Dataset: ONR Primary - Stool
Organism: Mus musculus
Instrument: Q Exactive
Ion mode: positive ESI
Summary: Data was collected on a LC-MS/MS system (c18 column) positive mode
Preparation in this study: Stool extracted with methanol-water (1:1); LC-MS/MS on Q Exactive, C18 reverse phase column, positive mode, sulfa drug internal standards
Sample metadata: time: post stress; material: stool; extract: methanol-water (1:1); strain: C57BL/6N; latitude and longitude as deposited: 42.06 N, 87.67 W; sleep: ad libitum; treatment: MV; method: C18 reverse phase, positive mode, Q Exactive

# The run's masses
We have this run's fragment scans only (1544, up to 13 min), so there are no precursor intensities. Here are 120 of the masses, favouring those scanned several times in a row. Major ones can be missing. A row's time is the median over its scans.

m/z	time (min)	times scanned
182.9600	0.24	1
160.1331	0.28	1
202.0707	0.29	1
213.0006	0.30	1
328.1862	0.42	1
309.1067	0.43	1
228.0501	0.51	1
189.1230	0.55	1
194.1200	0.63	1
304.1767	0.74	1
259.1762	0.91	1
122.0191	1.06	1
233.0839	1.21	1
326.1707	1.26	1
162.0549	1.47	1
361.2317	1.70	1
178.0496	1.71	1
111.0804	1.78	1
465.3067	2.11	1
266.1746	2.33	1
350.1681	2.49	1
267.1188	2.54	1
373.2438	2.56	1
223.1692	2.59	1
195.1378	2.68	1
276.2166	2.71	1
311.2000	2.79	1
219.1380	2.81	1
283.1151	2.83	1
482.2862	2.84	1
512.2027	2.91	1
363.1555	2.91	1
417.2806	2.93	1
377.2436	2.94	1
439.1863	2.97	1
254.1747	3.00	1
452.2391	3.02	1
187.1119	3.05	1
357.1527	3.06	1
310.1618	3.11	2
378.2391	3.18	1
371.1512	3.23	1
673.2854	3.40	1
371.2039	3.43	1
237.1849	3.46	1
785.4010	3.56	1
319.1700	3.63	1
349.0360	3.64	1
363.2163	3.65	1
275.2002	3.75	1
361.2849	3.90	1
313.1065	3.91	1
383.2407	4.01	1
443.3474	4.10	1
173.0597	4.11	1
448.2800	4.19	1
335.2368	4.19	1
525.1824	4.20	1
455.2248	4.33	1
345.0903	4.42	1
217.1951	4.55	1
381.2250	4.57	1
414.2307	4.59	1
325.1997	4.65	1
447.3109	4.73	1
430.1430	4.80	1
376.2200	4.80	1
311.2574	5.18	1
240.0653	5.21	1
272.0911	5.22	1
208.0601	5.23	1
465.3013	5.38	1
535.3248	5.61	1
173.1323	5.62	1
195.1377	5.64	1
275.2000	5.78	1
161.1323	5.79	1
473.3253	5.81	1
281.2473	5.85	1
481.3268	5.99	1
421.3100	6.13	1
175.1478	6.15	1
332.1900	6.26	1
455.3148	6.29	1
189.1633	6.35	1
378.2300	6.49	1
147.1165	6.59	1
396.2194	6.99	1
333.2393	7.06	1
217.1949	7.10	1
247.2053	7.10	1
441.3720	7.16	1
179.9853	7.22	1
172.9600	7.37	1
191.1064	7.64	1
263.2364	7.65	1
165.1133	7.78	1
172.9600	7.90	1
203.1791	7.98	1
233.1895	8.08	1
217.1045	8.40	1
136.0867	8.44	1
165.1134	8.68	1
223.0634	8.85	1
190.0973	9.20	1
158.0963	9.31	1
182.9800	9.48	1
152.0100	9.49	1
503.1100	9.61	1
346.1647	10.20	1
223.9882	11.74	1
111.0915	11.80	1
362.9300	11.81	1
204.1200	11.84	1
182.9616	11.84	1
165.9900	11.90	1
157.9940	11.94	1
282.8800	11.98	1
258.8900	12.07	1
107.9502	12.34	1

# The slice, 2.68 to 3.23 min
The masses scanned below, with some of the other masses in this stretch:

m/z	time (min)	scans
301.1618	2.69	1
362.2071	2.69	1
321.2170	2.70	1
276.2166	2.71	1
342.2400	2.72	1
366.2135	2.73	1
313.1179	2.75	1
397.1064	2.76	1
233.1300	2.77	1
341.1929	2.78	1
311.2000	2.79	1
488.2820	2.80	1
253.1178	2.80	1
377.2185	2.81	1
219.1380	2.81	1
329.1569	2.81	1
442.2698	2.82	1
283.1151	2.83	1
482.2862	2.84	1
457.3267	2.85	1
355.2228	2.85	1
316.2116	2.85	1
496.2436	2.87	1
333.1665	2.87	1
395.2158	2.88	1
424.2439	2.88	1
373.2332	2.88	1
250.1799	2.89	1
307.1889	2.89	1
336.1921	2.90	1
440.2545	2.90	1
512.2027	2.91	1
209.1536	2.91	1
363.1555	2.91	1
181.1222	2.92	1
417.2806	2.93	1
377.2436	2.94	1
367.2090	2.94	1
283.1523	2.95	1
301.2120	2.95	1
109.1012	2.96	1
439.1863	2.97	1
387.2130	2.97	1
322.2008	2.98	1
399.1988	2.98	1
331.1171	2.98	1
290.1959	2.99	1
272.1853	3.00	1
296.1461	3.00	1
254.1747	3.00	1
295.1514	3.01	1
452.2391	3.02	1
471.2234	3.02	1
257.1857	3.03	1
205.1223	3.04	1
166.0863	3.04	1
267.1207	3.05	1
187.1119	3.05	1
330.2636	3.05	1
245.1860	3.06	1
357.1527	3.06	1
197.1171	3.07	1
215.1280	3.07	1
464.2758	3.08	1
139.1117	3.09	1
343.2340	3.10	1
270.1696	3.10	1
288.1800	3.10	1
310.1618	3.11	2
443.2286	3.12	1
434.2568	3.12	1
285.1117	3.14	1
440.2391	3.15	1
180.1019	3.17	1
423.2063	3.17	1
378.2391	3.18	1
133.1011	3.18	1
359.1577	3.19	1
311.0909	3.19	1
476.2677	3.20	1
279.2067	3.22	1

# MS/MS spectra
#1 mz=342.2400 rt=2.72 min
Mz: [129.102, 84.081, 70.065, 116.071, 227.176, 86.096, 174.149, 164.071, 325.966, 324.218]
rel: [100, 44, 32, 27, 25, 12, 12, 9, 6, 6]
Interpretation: Ion C17H32N3O4+, likely [M+H]+ of C17H31N3O4; structure open. Estimated probability 0.95.
Fragment ions: m/z 227.176 C12H23N2O2+ (loss of C5H9NO2); m/z 174.149 C9H20NO2+ (loss of C8H12N2O2); m/z 164.071 C9H10NO2+; m/z 129.102 C6H13N2O+; m/z 116.071 C5H10NO2+; m/z 86.096 C5H12N+; m/z 84.081 C5H10N+; m/z 70.065 C4H8N+
Chance of each structure for C17H31N3O4 [M+H]+: Ile-Ile-Pro, CCC(C)C(N)C(=O)NC(C(=O)N1CCCC1C(=O)O)C(C)CC 0.09; Ile-Leu-Pro, CCC(C)C(N)C(=O)NC(CC(C)C)C(=O)N1CCCC1C(=O)O 0.05; Leu-Ile-Pro, CCC(C)C(NC(=O)C(N)CC(C)C)C(=O)N1CCCC1C(=O)O 0.05; Leu-Leu-Pro, CC(C)CC(N)C(=O)NC(CC(C)C)C(=O)N1CCCC1C(=O)O 0.04; not listed 0.77

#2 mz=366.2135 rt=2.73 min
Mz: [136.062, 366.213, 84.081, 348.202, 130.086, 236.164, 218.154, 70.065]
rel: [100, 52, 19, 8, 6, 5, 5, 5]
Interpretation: Formula C17H27N5O4 ([M+H]+), rings plus double bonds: 7. No structure assigned.
Fragment ions: m/z 366.213 precursor; m/z 348.202 C17H26N5O3+ (loss of H2O); m/z 236.164 C14H22NO2+ (loss of C3H6N4O2); m/z 218.154 C14H20NO+ (loss of C3H8N4O3); m/z 136.062 C5H6N5+; m/z 130.086 C6H12NO2+; m/z 84.081 C5H10N+; m/z 70.065 C4H8N+

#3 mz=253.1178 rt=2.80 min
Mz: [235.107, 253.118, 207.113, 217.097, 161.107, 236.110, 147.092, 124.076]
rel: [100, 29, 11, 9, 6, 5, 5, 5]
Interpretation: Ion C12H17N2O4+, likely [M+H]+ of C12H16N2O4; structure open. Estimated probability 0.97.
Fragment ions: m/z 253.118 precursor; m/z 235.107 C12H15N2O3+ (loss of H2O); m/z 217.097 C12H13N2O2+ (loss of 2 H2O); m/z 207.113 C11H15N2O2+ (loss of CH2O2); m/z 161.107 C10H13N2+ (loss of C2H4O4); m/z 147.092 C9H11N2+ (loss of C3H6O4); m/z 124.076 C7H10NO+ (loss of C5H7NO3)
Chance of each structure for C12H16N2O4 [M+H]+: 3-ethyl-2,5-pyrazinedipropanoic acid, CCc1nc(CCC(=O)O)cnc1CCC(=O)O 0.32; Cc1nc(CCC(=O)O)c(C)nc1CCC(=O)O 0.13; OCC1Cc2nc3c(nc2CO1)C(CO)OCC3 0.05; not listed 0.50

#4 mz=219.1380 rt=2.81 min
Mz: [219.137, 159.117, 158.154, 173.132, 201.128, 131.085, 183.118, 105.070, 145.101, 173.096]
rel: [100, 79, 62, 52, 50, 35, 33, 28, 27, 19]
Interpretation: Composition C14H19O2+; not identified further. Estimated probability 1.00.
Fragment ions: m/z 219.137 precursor; m/z 201.128 C14H17O+ (loss of H2O); m/z 183.118 C14H15+ (loss of 2 H2O); m/z 173.132 C13H17+ (loss of CH2O2); m/z 173.096 C12H13O+ (loss of C2H6O); m/z 159.117 C12H15+ (loss of C2H4O2); m/z 145.101 C11H13+ (loss of C3H6O2); m/z 131.085 C10H11+ (loss of C4H8O2); m/z 105.070 C8H9+ (loss of C6H10O2)

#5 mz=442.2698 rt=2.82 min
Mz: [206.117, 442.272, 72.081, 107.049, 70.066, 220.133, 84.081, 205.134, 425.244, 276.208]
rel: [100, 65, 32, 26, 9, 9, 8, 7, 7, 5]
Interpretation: Ion C25H36N3O4+, likely [M+H]+ of C25H35N3O4; structure open. Estimated probability 0.95. Likely class: Phenols.
Fragment ions: m/z 442.272 precursor; m/z 425.244 C25H33N2O4+ (loss of NH3); m/z 220.133 C13H18NO2+; m/z 206.117 C12H16NO2+; m/z 205.134 C12H17N2O+; m/z 107.049 C7H7O+; m/z 84.081 C5H10N+; m/z 72.081 C4H10N+; m/z 70.066 C4H8N+
Chance of each structure for C25H35N3O4 [M+H]+: NCCCCN(CCCNC(=O)CCc1ccc(O)cc1)C(=O)CCc1ccc(O)cc1 (in silico) 0.17; O=C(CCc1ccc(O)cc1)NCCCCNCCCNC(=O)CCc1ccc(O)cc1 (in silico) 0.03; not listed 0.80

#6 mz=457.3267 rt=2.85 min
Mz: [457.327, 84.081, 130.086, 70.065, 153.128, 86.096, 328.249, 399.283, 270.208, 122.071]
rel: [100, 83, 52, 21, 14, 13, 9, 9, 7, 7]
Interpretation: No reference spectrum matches. Candidate ion formulas, none certain: C24H45N2O6+ 0.67. Assuming C24H45N2O6+: fragment formulas: 328.249 C18H34NO4+, 153.128 C10H17O+, 130.086 C6H12NO2+, 86.096 C5H12N+, 84.081 C5H10N+, 70.065 C4H8N+.

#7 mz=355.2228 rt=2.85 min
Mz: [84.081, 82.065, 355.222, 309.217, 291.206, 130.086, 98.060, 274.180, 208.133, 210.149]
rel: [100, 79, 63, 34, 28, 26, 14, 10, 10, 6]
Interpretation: Best ion formula, uncertain: C18H31N2O5+. Another ion of the same compound would help confirm this. Estimated probability 0.88.
Fragment ions: m/z 355.222 precursor; m/z 309.217 C17H29N2O3+ (loss of CH2O2); m/z 291.206 C17H27N2O2+ (loss of CH2O2 + H2O); m/z 274.180 C17H24NO2+; m/z 210.149 C12H20NO2+ (loss of C6H11NO3); m/z 208.133 C12H18NO2+ (loss of C6H13NO3); m/z 130.086 C6H12NO2+; m/z 98.060 C5H8NO+; m/z 84.081 C5H10N+; m/z 82.065 C5H8N+

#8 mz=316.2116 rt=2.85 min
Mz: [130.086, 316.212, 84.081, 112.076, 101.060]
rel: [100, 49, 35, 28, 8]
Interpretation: Ion C16H30NO5+, likely [M+H]+ of C16H29NO5; structure open. Estimated probability 0.72.
Fragment ions: m/z 316.212 precursor; m/z 130.086 C6H12NO2+ (loss of C10H18O3); m/z 112.076 C6H10NO+; m/z 101.060 C5H9O2+; m/z 84.081 C5H10N+

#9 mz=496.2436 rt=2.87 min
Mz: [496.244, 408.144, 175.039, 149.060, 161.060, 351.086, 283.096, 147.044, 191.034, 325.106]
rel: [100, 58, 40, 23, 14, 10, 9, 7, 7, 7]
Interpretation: Ion C27H34N3O6+, likely [M+H]+ of C27H33N3O6; structure open. Estimated probability 0.95.
Fragment ions: m/z 496.244 precursor; m/z 408.144 C23H22NO6+ (loss of C4H12N2); m/z 351.086 C20H15O6+ (loss of C7H19N3); m/z 325.106 C19H17O5+ (loss of C8H17N3O); m/z 283.096 C17H15O4+; m/z 191.034 C10H7O4+; m/z 175.039 C10H7O3+; m/z 161.060 C10H9O2+; m/z 149.060 C9H9O2+; m/z 147.044 C9H7O2+
Chance of each structure for C27H33N3O6 [M+H]+: COc1ccc2cc1Oc1cc(cc(OC)c1O)C=CC(=O)NCCCCNCCCNC(=O)C=C2 0.07; COc1cc2ccc1Oc1cc(cc(OC)c1O)C=CC(=O)NCCCCNCCCNC(=O)C=C2 (in silico) 0.05; COc1c2ccc(c1OC)Oc1cc(ccc1O)C=CC(=O)NCCCNCCCCNC(=O)C=C2 0.04; not listed 0.84

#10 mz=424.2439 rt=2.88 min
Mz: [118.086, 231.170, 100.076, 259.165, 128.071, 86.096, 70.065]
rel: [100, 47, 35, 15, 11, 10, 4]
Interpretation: Ion C21H34N3O6+, likely [M+H]+ of C21H33N3O6; structure open. Estimated probability 0.98. Likely class: Carboxylic acids and derivatives.
Fragment ions: m/z 259.165 C12H23N2O4+ (loss of C9H11NO2); m/z 231.170 C11H23N2O3+ (loss of C10H11NO3); m/z 128.071 C6H10NO2+; m/z 118.086 C5H12NO2+; m/z 100.076 C5H10NO+; m/z 86.096 C5H12N+; m/z 70.065 C4H8N+

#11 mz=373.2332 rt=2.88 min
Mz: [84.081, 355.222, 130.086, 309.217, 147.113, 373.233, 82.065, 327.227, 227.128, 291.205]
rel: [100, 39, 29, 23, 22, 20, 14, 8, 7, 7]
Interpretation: Ion C18H33N2O6+, likely [M+H]+ of C18H32N2O6; structure open. Estimated probability 0.92. Likely class: Carboxylic acids and derivatives.
Fragment ions: m/z 373.233 precursor; m/z 355.222 C18H31N2O5+ (loss of H2O); m/z 327.227 C17H31N2O4+ (loss of CH2O2); m/z 309.217 C17H29N2O3+ (loss of CH2O2 + H2O); m/z 291.205 C17H27N2O2+; m/z 227.128 C12H19O4+ (loss of C6H14N2O2); m/z 147.113 C6H15N2O2+; m/z 130.086 C6H12NO2+; m/z 84.081 C5H10N+; m/z 82.065 C5H8N+

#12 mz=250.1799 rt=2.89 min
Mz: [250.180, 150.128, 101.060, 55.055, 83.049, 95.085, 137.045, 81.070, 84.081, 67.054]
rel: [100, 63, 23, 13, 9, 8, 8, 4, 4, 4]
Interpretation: Composition C15H24NO2+; not identified further. Estimated probability 1.00.
Fragment ions: m/z 250.180 precursor; m/z 150.128 C10H16N+ (loss of C5H8O2); m/z 101.060 C5H9O2+ (loss of C10H15N); m/z 95.085 C7H11+ (loss of C8H13NO2); m/z 84.081 C5H10N+ (loss of C10H14O2); m/z 83.049 C5H7O+ (loss of C10H17NO); m/z 81.070 C6H9+ (loss of C9H15NO2); m/z 67.054 C5H7+ (loss of C10H17NO2); m/z 55.055 C4H7+ (loss of C11H17NO2)

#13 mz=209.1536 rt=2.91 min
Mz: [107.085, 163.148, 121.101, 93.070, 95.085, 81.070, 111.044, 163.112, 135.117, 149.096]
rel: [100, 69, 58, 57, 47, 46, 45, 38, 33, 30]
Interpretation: Composition C13H21O2+; not identified further. Estimated probability 1.00.
Fragment ions: m/z 163.148 C12H19+ (loss of CH2O2); m/z 163.112 C11H15O+ (loss of C2H6O); m/z 149.096 C10H13O+ (loss of C3H8O); m/z 135.117 C10H15+ (loss of C3H6O2); m/z 121.101 C9H13+ (loss of C4H8O2); m/z 111.044 C6H7O2+ (loss of C7H14); m/z 107.085 C8H11+ (loss of C5H10O2); m/z 95.085 C7H11+ (loss of C6H10O2); m/z 93.070 C7H9+ (loss of C6H12O2); m/z 81.070 C6H9+ (loss of C7H12O2)

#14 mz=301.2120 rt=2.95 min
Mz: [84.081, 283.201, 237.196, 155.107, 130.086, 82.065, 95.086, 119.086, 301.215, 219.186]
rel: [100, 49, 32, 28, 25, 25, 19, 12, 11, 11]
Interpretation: Ion C15H29N2O4+, likely [M+H]+ of C15H28N2O4; structure open. Estimated probability 0.85. Likely class: Carboxylic acids and derivatives.
Fragment ions: m/z 301.215 precursor; m/z 283.201 C15H27N2O3+ (loss of H2O); m/z 237.196 C14H25N2O+ (loss of CH2O2 + H2O); m/z 219.186 C14H23N2+; m/z 155.107 C9H15O2+ (loss of C6H14N2O2); m/z 130.086 C6H12NO2+ (loss of C9H17NO2); m/z 119.086 C9H11+; m/z 95.086 C7H11+; m/z 84.081 C5H10N+; m/z 82.065 C5H8N+

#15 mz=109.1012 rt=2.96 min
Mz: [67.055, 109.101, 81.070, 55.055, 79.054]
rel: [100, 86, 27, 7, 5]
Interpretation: Composition C8H13+; not identified further. Estimated probability 1.00.
Fragment ions: m/z 109.101 precursor; m/z 81.070 C6H9+ (loss of C2H4); m/z 79.054 C6H7+ (loss of C2H6); m/z 67.055 C5H7+ (loss of C3H6); m/z 55.055 C4H7+ (loss of C4H6)

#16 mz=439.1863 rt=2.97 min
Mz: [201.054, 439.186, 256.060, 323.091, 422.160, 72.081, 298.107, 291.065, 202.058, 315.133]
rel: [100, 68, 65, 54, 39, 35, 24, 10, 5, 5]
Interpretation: Best ion formula, uncertain: C24H27N2O6+. Estimated probability 0.88.
Fragment ions: m/z 439.186 precursor; m/z 422.160 C24H24NO6+ (loss of NH3); m/z 323.091 C19H15O5+ (loss of C5H12N2O); m/z 315.133 C17H19N2O4+ (loss of C7H8O2); m/z 298.107 C17H16NO4+ (loss of C7H11NO2); m/z 291.065 C18H11O4+ (loss of C6H16N2O2); m/z 256.060 C14H10NO4+ (loss of C10H17NO2); m/z 201.054 C12H9O3+; m/z 72.081 C4H10N+

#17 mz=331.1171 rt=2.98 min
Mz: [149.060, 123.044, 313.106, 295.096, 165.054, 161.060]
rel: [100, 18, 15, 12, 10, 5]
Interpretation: Ion C18H19O6+, likely [M+H]+ of C18H18O6; structure open. Estimated probability 0.99. Likely class: Furanoid lignans.
Fragment ions: m/z 313.106 C18H17O5+ (loss of H2O); m/z 295.096 C18H15O4+ (loss of 2 H2O); m/z 165.054 C9H9O3+ (loss of C9H10O3); m/z 161.060 C10H9O2+ (loss of C8H10O4); m/z 149.060 C9H9O2+ (loss of C9H10O4); m/z 123.044 C7H7O2+
Chance of each structure for C18H18O6 [M+H]+: 3,4-bis[(3,4-dihydroxyphenyl)methyl]oxolan-2-one, O=C1OCC(Cc2ccc(O)c(O)c2)C1Cc1ccc(O)c(O)c1 0.13; O=C1OCC(Cc2cc(O)cc(O)c2)C1Cc1cc(O)cc(O)c1 (in silico) 0.06; not listed 0.81

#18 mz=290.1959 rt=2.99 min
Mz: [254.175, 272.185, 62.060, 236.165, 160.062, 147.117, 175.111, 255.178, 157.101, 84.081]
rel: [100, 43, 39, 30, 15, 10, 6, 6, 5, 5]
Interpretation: Ion C14H28NO5+, likely [M+H]+ of C14H27NO5; structure open. Estimated probability 0.97.
Fragment ions: m/z 272.185 C14H26NO4+ (loss of H2O); m/z 254.175 C14H24NO3+ (loss of 2 H2O); m/z 236.165 C14H22NO2+ (loss of 3 H2O); m/z 175.111 C12H15O+; m/z 157.101 C12H13+; m/z 147.117 C11H15+; m/z 84.081 C5H10N+; m/z 62.060 C2H8NO+

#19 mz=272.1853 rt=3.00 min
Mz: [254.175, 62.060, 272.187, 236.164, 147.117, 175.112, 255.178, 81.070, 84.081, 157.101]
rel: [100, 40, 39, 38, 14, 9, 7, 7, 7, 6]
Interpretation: Elutes with scan 18, and the two masses fit one molecule, C14H27NO5, as [M+H]+ there and [M+H-H2O]+ here. That would make the ion C14H26NO4+.
Fragment ions: m/z 272.187 precursor; m/z 254.175 C14H24NO3+ (loss of H2O); m/z 236.164 C14H22NO2+ (loss of 2 H2O); m/z 175.112 C12H15O+; m/z 157.101 C12H13+; m/z 147.117 C11H15+; m/z 84.081 C5H10N+ (loss of C9H16O4); m/z 81.070 C6H9+ (loss of C8H17NO4); m/z 62.060 C2H8NO+

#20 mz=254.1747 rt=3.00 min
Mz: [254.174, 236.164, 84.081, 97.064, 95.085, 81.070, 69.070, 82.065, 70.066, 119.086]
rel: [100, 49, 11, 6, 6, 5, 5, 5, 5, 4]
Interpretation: Appears at about the same time as scan 18, and the two masses fit one molecule, C14H27NO5, as [M+H]+ there and [M+H-2H2O]+ here. The ion is then C14H24NO3+.
Fragment ions: m/z 254.174 precursor; m/z 236.164 C14H22NO2+ (loss of H2O); m/z 119.086 C9H11+ (loss of C5H13NO3); m/z 97.064 C6H9O+ (loss of C8H15NO2); m/z 95.085 C7H11+ (loss of C7H13NO3); m/z 84.081 C5H10N+ (loss of C9H14O3); m/z 82.065 C5H8N+ (loss of C9H16O3); m/z 81.070 C6H9+ (loss of C8H15NO3); m/z 70.066 C4H8N+ (loss of C10H16O3); m/z 69.070 C5H9+ (loss of C9H15NO3)

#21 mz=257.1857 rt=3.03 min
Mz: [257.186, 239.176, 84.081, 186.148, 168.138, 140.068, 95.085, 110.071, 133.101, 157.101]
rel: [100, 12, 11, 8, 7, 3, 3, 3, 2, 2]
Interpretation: Best ion formula, uncertain: C13H25N2O3+. Estimated probability 0.80.
Fragment ions: m/z 257.186 precursor; m/z 239.176 C13H23N2O2+ (loss of H2O); m/z 186.148 C10H20NO2+ (loss of C3H5NO); m/z 168.138 C10H18NO+ (loss of C3H7NO2); m/z 157.101 C12H13+; m/z 133.101 C10H13+; m/z 95.085 C7H11+ (loss of C6H14N2O3); m/z 84.081 C5H10N+ (loss of C8H15NO3)

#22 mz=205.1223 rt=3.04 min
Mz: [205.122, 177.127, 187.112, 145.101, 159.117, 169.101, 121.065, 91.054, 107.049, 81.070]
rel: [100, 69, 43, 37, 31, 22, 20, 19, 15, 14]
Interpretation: Composition C13H17O2+; not identified further. Estimated probability 0.99.
Fragment ions: m/z 205.122 precursor; m/z 187.112 C13H15O+ (loss of H2O); m/z 177.127 C12H17O+ (loss of CO); m/z 169.101 C13H13+ (loss of 2 H2O); m/z 159.117 C12H15+ (loss of CH2O2); m/z 145.101 C11H13+ (loss of C2H4O2); m/z 121.065 C8H9O+ (loss of C5H8O); m/z 107.049 C7H7O+ (loss of C6H10O); m/z 91.054 C7H7+ (loss of C6H10O2); m/z 81.070 C6H9+ (loss of C7H8O2)

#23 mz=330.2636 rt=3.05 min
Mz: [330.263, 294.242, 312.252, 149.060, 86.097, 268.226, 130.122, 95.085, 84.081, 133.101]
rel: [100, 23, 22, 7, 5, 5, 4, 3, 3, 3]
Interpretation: Ion C18H36NO4+, likely [M+H]+ of C18H35NO4; structure open. Estimated probability 0.81.
Fragment ions: m/z 330.263 precursor; m/z 312.252 C18H34NO3+ (loss of H2O); m/z 294.242 C18H32NO2+ (loss of 2 H2O); m/z 268.226 C16H30NO2+ (loss of C2H6O2); m/z 149.060 C9H9O2+; m/z 133.101 C10H13+; m/z 130.122 C7H16NO+; m/z 95.085 C7H11+; m/z 86.097 C5H12N+; m/z 84.081 C5H10N+
Chance of each structure for C18H35NO4 [M+H]+: CC1NC(CCCCCCCCCC(O)CC(=O)O)CCC1O 0.06; CC(O)C1CCC(CCCCCCCCCC(O)CC(=O)O)N1 0.04; not listed 0.90

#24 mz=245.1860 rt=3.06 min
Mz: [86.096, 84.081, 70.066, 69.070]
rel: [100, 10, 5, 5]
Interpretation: Ion C12H25N2O3+, likely [M+H]+ of C12H24N2O3; structure open. Estimated probability 0.95. Likely class: Carboxylic acids and derivatives.
Fragment ions: m/z 86.096 C5H12N+ (loss of C7H13NO3); m/z 84.081 C5H10N+ (loss of C7H15NO3); m/z 70.066 C4H8N+ (loss of C8H17NO3); m/z 69.070 C5H9+ (loss of C7H16N2O3)

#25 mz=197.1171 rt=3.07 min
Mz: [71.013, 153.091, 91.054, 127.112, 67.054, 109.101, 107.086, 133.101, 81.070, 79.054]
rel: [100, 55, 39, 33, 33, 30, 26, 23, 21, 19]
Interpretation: Composition C11H17O3+; not identified further. Estimated probability 0.99.
Fragment ions: m/z 153.091 C9H13O2+ (loss of C2H4O); m/z 133.101 C10H13+ (loss of CH2O2 + H2O); m/z 127.112 C8H15O+ (loss of C3H2O2); m/z 109.101 C8H13+ (loss of C3H4O3); m/z 107.086 C8H11+ (loss of C3H6O3); m/z 91.054 C7H7+ (loss of C4H10O3); m/z 81.070 C6H9+ (loss of C5H8O3); m/z 79.054 C6H7+ (loss of C5H10O3); m/z 71.013 C3H3O2+ (loss of C8H14O); m/z 67.054 C5H7+ (loss of C6H10O3)

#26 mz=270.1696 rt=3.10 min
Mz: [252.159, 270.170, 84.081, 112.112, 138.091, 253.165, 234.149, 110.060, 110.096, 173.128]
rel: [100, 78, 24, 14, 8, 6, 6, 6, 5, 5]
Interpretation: Composition C14H24NO4+; not identified further. Estimated probability 1.00.
Fragment ions: m/z 270.170 precursor; m/z 252.159 C14H22NO3+ (loss of H2O); m/z 234.149 C14H20NO2+ (loss of 2 H2O); m/z 138.091 C8H12NO+ (loss of C6H12O3); m/z 112.112 C7H14N+ (loss of C7H10O4); m/z 110.096 C7H12N+ (loss of C7H12O4); m/z 110.060 C6H8NO+ (loss of C8H16O3); m/z 84.081 C5H10N+ (loss of C9H14O4)

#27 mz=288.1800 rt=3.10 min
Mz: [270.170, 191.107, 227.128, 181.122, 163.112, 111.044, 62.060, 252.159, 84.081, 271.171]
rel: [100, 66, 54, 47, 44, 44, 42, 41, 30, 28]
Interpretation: Ion C14H26NO5+, likely [M+H]+ of C14H25NO5; structure open. Estimated probability 0.94.
Fragment ions: m/z 270.170 C14H24NO4+ (loss of H2O); m/z 252.159 C14H22NO3+ (loss of 2 H2O); m/z 227.128 C12H19O4+ (loss of C2H7NO); m/z 191.107 C12H15O2+; m/z 181.122 C11H17O2+ (loss of C3H9NO3); m/z 163.112 C11H15O+; m/z 111.044 C6H7O2+ (loss of C8H19NO3); m/z 84.081 C5H10N+; m/z 62.060 C2H8NO+
Chance of each structure for C14H25NO5 [M+H]+: O=C(O)CCCCCCCC(=O)CCC(=O)NCCO 0.31; not listed 0.69

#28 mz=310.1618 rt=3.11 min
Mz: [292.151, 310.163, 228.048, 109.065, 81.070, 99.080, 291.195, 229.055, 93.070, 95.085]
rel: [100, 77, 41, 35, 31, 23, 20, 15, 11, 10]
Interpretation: Appears at about the same time as scan 27, and together they fit one molecule, C14H25NO5, as [M+H]+ there and [M+Na]+ here. The ion is then C14H25NNaO5+.
Fragment ions: m/z 310.163 precursor; m/z 292.151 C14H23NNaO4+ (loss of H2O); m/z 109.065 C7H9O+; m/z 99.080 C6H11O+; m/z 95.085 C7H11+; m/z 93.070 C7H9+; m/z 81.070 C6H9+

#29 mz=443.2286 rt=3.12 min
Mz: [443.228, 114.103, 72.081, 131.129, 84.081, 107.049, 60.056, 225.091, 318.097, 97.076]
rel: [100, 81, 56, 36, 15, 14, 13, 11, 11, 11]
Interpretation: Ion C23H31N4O5+, likely [M+H]+ of C23H30N4O5; structure open. Estimated probability 0.72.
Fragment ions: m/z 443.228 precursor; m/z 318.097 C14H14N4O5+•; m/z 225.091 C15H13O2+; m/z 131.129 C5H15N4+; m/z 114.103 C5H12N3+; m/z 107.049 C7H7O+; m/z 97.076 C5H9N2+; m/z 84.081 C5H10N+; m/z 72.081 C4H10N+

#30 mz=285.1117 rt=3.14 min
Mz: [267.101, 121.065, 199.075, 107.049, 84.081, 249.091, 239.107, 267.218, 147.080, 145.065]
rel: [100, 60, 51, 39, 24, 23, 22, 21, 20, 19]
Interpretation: Precursor ion composition C17H17O4+; no structure assigned.
Fragment ions: m/z 267.101 C17H15O3+ (loss of H2O); m/z 249.091 C17H13O2+ (loss of 2 H2O); m/z 239.107 C16H15O2+ (loss of CH2O2); m/z 199.075 C13H11O2+ (loss of C4H6O2); m/z 147.080 C10H11O+ (loss of C7H6O3); m/z 145.065 C10H9O+ (loss of C7H8O3); m/z 121.065 C8H9O+ (loss of C9H8O3); m/z 107.049 C7H7O+ (loss of C10H10O3)

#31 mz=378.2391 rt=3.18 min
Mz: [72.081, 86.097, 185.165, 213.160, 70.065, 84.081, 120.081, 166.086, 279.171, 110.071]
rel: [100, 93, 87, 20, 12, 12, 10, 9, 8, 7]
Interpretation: Ion C20H32N3O4+, likely [M+H]+ of C20H31N3O4; structure open. Estimated probability 0.98. Likely class: Polypeptides.
Fragment ions: m/z 213.160 C11H21N2O2+ (loss of C9H11NO2); m/z 185.165 C10H21N2O+ (loss of C10H11NO3); m/z 166.086 C9H12NO2+; m/z 120.081 C8H10N+; m/z 110.071 C5H8N3+; m/z 86.097 C5H12N+; m/z 84.081 C5H10N+; m/z 72.081 C4H10N+; m/z 70.065 C4H8N+
Chance of each structure for C20H31N3O4 [M+H]+: Ile-Val-Phe, CCC(C)C(N)C(=O)NC(C(=O)NC(Cc1ccccc1)C(=O)O)C(C)C 0.44; Leu-Val-Phe, CC(C)CC(N)C(=O)NC(C(=O)NC(Cc1ccccc1)C(=O)O)C(C)C 0.04; Val-Ile-Phe, CCC(C)C(NC(=O)C(N)C(C)C)C(=O)NC(Cc1ccccc1)C(=O)O 0.03; not listed 0.49

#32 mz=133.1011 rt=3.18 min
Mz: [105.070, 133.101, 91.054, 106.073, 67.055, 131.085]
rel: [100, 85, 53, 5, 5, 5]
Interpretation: Composition C10H13+; not identified further. Estimated probability 1.00.
Fragment ions: m/z 133.101 precursor; m/z 105.070 C8H9+ (loss of C2H4); m/z 91.054 C7H7+ (loss of C3H6); m/z 67.055 C5H7+ (loss of C5H6)

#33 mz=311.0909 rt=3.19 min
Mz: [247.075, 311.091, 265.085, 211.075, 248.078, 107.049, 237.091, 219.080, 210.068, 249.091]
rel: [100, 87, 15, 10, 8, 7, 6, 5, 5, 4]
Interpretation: Ion C18H15O5+, likely [M+H]+ of C18H14O5; structure open. Estimated probability 0.97.
Fragment ions: m/z 311.091 precursor; m/z 265.085 C17H13O3+ (loss of CH2O2); m/z 249.091 C17H13O2+ (loss of CH2O3); m/z 247.075 C17H11O2+ (loss of CH2O2 + H2O); m/z 237.091 C16H13O2+ (loss of C2H2O3); m/z 219.080 C16H11O+ (loss of C2H4O4); m/z 211.075 C14H11O2+ (loss of C4H4O3); m/z 107.049 C7H7O+

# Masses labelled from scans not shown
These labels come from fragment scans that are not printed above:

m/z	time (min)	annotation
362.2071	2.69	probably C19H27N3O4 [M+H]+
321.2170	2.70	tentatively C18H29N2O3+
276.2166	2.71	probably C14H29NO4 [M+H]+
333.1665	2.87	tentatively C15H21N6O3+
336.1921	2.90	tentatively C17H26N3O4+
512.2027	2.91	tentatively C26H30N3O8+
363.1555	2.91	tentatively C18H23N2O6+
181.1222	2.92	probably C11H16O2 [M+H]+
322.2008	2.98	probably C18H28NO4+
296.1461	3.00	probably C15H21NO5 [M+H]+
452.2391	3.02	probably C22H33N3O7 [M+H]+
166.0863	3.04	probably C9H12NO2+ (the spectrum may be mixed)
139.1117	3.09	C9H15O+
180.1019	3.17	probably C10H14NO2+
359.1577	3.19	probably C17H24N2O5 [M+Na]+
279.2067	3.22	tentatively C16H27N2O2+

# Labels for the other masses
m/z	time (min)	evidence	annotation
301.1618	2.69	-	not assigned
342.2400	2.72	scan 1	probably C17H31N3O4 [M+H]+
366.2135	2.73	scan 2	probably C17H27N5O4 [M+H]+
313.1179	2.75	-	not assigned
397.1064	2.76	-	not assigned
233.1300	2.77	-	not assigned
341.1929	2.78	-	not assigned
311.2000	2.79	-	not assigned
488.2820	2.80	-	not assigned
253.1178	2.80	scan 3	probably C12H16N2O4 [M+H]+
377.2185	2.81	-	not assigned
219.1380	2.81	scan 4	C14H19O2+
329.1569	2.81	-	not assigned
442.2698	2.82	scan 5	probably C25H35N3O4 [M+H]+
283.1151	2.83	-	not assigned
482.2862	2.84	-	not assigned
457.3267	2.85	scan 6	not assigned
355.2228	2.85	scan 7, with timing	probably [M+H-H2O]+ of the molecule that gives 373.2332 (C18H32N2O6)
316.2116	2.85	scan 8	probably C16H29NO5 [M+H]+
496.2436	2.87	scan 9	probably C27H33N3O6 [M+H]+
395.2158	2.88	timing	probably [M+Na]+ of the molecule that gives 373.2332 (C18H32N2O6)
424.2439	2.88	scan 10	probably C21H33N3O6 [M+H]+
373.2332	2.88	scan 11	probably C18H32N2O6 [M+H]+
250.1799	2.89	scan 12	C15H24NO2+
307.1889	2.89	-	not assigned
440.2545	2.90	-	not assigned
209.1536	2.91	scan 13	C13H21O2+
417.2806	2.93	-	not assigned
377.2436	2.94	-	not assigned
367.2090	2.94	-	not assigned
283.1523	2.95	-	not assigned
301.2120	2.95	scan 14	probably C15H28N2O4 [M+H]+
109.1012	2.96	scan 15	C8H13+
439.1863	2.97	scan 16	tentatively C24H27N2O6+
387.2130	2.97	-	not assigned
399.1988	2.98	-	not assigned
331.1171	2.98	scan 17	probably C18H18O6 [M+H]+
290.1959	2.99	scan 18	probably C14H27NO5 [M+H]+
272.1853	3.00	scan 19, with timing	probably [M+H-H2O]+ of the molecule that gives 290.1959 (C14H27NO5)
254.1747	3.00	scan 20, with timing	probably [M+H-2H2O]+ of the molecule that gives 290.1959 (C14H27NO5)
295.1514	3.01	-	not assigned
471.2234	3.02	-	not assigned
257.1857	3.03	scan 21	tentatively C13H25N2O3+
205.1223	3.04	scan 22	C13H17O2+
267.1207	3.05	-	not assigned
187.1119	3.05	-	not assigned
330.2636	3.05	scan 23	probably C18H35NO4 [M+H]+
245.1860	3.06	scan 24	probably C12H24N2O3 [M+H]+
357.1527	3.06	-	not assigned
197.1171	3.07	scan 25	C11H17O3+
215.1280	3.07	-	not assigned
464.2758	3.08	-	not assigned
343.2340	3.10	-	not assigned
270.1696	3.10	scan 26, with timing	probably [M+H-H2O]+ of the molecule that gives 288.1800 (C14H25NO5)
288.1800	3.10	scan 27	probably C14H25NO5 [M+H]+
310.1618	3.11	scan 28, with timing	probably [M+Na]+ of the molecule that gives 288.1800 (C14H25NO5)
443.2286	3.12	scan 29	probably C23H30N4O5 [M+H]+
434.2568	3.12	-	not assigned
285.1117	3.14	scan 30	C17H17O4+
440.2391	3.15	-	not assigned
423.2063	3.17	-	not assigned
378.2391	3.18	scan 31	probably C20H31N3O4 [M+H]+
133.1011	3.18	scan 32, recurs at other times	C10H13+ (perhaps background, or a peak's tail)
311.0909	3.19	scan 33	probably C18H14O5 [M+H]+
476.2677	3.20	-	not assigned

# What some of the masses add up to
- At 2.88 min, 3 masses probably come from one molecule, C18H32N2O6: 373.2332 [M+H]+, 395.2158 [M+Na]+ and 355.2228 [M+H-H2O]+.
- At 2.99 min, 3 masses probably come from one molecule, C14H27NO5: 290.1959 [M+H]+, 272.1853 [M+H-H2O]+ and 254.1747 [M+H-2H2O]+.
- At 3.10 min, 3 masses probably come from one molecule, C14H25NO5: 288.1800 [M+H]+, 310.1618 [M+Na]+ and 270.1696 [M+H-H2O]+.